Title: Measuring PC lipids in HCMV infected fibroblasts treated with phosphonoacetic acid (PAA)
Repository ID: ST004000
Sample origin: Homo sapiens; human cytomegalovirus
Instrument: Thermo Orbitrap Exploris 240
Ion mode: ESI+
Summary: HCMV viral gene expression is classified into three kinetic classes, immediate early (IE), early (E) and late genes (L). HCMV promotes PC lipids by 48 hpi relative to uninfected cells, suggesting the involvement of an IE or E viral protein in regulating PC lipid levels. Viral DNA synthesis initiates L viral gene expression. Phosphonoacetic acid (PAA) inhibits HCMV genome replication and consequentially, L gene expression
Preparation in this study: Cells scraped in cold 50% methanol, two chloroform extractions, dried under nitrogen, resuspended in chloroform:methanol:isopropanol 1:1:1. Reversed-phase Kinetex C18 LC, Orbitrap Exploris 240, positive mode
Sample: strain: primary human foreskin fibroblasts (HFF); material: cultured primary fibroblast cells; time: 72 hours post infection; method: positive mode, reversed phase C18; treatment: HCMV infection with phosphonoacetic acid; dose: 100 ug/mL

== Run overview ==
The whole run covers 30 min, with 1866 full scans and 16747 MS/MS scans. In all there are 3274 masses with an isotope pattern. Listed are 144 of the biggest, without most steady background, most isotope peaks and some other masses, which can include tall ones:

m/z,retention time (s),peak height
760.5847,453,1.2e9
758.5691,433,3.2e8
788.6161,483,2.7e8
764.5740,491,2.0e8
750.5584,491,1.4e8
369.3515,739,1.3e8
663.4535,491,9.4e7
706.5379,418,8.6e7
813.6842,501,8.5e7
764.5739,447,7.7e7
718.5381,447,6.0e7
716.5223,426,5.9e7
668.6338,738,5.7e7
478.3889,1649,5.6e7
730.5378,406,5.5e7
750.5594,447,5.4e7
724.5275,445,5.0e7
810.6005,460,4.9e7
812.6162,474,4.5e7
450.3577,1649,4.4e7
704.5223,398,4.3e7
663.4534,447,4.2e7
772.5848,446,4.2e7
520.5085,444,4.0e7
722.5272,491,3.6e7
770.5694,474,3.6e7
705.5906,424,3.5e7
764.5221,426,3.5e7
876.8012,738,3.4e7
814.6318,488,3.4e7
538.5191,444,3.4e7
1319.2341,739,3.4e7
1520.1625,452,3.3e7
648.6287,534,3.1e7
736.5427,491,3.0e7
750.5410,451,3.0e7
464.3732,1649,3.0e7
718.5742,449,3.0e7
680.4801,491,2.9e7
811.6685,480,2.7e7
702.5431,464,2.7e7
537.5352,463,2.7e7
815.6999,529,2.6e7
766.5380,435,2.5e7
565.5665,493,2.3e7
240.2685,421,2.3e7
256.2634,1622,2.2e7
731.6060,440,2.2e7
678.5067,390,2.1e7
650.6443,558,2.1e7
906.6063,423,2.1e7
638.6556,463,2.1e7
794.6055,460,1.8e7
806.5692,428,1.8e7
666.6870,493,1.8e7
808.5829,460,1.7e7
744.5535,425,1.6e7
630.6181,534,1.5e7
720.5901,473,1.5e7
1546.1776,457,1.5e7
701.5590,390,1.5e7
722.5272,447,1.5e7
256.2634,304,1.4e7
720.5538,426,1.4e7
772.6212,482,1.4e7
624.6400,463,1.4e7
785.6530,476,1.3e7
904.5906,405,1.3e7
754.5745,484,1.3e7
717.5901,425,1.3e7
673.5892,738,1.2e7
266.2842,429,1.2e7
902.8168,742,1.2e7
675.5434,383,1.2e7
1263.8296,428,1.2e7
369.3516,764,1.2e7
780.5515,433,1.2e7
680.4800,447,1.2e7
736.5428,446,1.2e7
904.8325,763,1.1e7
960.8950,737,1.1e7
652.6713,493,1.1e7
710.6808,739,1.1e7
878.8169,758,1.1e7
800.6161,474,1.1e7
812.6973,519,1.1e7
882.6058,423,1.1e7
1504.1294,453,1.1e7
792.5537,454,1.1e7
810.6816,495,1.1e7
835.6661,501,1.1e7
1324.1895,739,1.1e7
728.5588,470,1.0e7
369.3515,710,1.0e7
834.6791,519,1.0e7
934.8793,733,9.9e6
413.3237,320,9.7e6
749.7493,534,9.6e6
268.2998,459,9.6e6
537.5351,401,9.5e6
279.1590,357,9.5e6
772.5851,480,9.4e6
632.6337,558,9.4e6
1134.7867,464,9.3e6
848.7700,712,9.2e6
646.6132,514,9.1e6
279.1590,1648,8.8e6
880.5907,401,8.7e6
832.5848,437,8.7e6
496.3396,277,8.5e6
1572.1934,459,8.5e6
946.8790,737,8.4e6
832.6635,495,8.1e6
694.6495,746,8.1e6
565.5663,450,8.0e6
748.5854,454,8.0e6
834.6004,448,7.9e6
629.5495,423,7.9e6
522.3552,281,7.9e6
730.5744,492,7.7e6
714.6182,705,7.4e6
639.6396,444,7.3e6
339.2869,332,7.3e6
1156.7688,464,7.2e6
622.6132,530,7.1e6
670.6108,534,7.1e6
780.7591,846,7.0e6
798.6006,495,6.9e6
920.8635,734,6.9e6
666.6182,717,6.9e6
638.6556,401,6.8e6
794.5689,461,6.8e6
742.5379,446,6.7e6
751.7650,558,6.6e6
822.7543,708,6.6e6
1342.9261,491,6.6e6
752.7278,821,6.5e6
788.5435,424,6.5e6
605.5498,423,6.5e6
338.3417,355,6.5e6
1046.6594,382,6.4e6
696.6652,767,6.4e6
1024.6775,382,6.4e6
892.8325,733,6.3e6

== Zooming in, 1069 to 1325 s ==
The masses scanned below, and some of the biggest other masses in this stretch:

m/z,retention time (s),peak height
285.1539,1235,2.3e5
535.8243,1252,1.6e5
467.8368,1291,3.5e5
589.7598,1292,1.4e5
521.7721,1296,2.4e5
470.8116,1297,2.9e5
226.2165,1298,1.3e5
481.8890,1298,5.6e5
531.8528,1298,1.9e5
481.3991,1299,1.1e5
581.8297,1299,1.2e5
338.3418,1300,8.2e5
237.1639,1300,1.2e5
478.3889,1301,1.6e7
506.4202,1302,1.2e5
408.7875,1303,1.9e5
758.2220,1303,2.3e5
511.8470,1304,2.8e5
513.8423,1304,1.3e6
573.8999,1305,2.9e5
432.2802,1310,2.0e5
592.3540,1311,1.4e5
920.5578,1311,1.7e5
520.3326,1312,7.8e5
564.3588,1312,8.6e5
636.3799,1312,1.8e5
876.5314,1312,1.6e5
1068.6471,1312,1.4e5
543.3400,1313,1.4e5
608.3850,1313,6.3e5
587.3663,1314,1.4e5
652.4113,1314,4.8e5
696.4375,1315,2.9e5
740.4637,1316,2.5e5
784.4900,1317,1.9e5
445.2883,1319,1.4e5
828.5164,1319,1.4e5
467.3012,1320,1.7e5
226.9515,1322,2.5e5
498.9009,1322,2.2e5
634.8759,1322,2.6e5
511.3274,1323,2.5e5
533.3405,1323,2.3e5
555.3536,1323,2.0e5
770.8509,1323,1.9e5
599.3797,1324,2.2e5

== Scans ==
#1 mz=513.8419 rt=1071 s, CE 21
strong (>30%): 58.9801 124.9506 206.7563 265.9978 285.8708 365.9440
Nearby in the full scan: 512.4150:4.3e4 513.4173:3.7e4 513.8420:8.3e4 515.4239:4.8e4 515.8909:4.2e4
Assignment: Likely inorganic or metal-containing ion.

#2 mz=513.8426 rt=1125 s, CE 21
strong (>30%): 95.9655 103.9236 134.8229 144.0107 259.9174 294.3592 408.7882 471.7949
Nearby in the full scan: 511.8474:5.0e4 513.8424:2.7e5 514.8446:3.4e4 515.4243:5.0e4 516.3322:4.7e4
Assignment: Likely inorganic or metal-containing ion.

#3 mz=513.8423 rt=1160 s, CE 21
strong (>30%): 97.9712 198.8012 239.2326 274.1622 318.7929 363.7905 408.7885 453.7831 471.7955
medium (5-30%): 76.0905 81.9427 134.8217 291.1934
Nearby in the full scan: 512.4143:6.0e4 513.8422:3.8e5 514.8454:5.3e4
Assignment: Likely inorganic or metal-containing ion.

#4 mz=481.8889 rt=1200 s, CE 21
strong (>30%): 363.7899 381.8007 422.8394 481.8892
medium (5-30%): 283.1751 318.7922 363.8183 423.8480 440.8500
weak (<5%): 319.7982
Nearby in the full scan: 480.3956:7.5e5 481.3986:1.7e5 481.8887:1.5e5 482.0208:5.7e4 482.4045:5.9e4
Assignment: Likely inorganic or metal-containing ion. The spectrum may be mixed.

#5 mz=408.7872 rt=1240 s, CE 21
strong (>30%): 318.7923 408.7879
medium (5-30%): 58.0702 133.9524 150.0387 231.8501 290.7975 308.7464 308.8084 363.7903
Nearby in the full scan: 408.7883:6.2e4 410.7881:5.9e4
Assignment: Likely inorganic or metal-containing ion.

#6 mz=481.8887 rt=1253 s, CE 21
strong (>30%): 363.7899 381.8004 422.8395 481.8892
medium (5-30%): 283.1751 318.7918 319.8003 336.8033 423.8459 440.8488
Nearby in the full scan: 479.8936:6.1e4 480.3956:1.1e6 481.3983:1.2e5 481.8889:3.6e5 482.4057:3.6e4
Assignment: Likely inorganic or metal-containing ion.

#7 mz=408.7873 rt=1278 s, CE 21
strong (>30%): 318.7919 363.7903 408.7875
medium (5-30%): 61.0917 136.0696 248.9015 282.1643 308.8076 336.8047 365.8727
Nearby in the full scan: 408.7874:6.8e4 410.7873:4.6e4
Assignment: Likely inorganic or metal-containing ion.

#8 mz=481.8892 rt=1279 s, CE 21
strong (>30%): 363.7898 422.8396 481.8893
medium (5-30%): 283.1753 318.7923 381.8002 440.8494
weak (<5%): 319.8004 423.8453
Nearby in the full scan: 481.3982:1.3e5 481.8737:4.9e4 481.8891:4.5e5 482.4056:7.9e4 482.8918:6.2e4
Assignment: Likely inorganic or metal-containing ion.

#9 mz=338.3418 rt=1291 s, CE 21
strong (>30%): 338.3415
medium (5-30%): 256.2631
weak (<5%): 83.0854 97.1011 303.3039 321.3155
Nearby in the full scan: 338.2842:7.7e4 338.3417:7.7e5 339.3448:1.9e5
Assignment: Mass differences fit NH3 to 321.3155, H2O + NH3 to 303.3039. Likely formula C22H43NO ([M+H]+, ion C22H44NO+).
Possible structures for C22H43NO [M+H]+ (probability): N-cyclohexylhexadecanamide, CCCCCCCCCCCCCCCC(=O)NC1CCCCC1, p=11% | none of these, p=89%

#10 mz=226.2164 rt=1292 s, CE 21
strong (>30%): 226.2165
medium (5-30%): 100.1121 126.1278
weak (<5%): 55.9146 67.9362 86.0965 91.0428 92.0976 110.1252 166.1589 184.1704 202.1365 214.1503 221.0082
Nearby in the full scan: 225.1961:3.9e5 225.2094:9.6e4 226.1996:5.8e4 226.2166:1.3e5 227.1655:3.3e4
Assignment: Mass differences fit C3H6 to 184.1704. Ion formula probably C14H28NO+. This scan alone may not settle the call.

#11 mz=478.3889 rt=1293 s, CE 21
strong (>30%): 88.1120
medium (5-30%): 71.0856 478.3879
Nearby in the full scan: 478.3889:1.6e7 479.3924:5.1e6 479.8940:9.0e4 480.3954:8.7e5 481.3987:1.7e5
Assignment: Fragment formulas: 88.1120 C5H14N+, 71.0856 C5H11+. Ion formula probably C29H52NO4+. Class: Steroids and steroid derivatives.

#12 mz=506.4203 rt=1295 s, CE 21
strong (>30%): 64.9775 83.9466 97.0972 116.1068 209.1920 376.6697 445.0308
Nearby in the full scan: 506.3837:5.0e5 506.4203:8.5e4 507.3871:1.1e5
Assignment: Ion formula probably C31H56NO4+. Some main peaks are unassigned, so the spectrum may be mixed. The spectrum may be mixed.

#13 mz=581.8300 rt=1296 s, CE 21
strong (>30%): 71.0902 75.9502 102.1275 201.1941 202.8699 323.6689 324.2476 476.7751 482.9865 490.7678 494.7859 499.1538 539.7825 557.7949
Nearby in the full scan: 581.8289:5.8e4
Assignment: Likely inorganic or metal-containing ion.

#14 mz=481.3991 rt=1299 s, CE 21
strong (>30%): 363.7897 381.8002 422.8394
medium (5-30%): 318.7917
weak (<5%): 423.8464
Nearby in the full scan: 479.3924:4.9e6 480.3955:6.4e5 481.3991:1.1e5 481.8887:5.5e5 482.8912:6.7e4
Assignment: Ion formula probably C28H53N2O4+. Another ion of the same compound would help confirm this. Some main peaks are unassigned, so the spectrum may be mixed. The spectrum may be mixed.

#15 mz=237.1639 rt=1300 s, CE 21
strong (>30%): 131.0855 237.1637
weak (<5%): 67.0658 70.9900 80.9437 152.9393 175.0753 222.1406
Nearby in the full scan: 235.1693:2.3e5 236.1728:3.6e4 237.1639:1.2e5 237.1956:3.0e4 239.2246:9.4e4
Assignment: Ion formula probably C18H21+.

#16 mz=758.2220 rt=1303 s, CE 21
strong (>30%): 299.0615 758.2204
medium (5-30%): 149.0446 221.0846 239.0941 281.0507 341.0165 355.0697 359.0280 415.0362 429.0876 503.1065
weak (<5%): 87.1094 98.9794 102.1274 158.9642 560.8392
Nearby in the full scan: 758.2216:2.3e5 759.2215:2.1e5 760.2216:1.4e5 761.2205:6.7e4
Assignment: Not annotated.

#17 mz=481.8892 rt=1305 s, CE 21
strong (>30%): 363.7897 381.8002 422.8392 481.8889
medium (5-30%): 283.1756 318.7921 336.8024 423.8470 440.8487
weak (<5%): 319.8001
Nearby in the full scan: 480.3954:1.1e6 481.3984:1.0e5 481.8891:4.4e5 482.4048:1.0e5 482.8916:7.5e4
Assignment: Likely inorganic or metal-containing ion.

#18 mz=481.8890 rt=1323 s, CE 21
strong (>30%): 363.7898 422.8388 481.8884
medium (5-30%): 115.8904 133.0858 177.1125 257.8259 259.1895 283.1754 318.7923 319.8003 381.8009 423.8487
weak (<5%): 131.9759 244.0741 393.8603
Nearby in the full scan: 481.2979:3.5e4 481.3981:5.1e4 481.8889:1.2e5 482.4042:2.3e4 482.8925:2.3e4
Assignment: Likely inorganic or metal-containing ion.

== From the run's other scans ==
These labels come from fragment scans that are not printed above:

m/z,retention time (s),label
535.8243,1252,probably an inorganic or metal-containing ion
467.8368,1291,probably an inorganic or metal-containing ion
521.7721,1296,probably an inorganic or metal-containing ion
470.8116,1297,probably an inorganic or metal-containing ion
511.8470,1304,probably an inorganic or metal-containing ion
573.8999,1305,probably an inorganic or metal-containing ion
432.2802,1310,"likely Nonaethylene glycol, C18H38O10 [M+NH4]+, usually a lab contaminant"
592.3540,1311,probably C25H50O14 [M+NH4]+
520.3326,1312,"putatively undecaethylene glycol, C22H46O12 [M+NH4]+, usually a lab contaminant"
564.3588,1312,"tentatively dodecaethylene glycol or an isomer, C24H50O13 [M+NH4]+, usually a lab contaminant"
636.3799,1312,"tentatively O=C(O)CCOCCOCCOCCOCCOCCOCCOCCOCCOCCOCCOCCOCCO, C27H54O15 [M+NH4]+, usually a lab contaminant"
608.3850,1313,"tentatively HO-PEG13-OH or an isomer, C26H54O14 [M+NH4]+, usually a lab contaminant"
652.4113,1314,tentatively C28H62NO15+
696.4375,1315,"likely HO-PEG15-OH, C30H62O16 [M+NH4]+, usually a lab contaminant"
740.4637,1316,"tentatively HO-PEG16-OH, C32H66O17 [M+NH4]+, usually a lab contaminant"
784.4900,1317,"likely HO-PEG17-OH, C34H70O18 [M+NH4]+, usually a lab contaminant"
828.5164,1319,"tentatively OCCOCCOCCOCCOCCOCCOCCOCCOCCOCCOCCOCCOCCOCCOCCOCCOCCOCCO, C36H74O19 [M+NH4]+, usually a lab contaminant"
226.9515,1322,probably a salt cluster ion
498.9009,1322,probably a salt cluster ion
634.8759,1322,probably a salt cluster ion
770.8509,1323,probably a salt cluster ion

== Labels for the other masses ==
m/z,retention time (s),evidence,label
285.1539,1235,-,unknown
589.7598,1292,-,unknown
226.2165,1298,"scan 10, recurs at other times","tentatively C14H28NO+ (perhaps background, or a peak's tail)"
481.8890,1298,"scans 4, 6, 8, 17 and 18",probably an inorganic or metal-containing ion
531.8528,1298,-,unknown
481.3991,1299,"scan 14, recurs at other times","tentatively C28H53N2O4+ (the spectrum may be mixed) (perhaps background, or a peak's tail)"
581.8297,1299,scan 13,probably an inorganic or metal-containing ion
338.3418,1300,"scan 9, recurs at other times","probably C22H43NO [M+H]+ (perhaps background, or a peak's tail)"
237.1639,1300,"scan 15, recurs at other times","tentatively C18H21+ (perhaps background, or a peak's tail)"
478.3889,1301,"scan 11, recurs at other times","tentatively C29H52NO4+ (perhaps background, or a peak's tail)"
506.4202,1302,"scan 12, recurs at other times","tentatively C31H56NO4+ (the spectrum may be mixed) (perhaps background, or a peak's tail)"
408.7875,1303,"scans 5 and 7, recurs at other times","probably an inorganic or metal-containing ion (perhaps background, or a peak's tail)"
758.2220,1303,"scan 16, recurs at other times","unknown (perhaps background, or a peak's tail)"
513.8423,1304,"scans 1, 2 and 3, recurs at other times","probably an inorganic or metal-containing ion (perhaps background, or a peak's tail)"
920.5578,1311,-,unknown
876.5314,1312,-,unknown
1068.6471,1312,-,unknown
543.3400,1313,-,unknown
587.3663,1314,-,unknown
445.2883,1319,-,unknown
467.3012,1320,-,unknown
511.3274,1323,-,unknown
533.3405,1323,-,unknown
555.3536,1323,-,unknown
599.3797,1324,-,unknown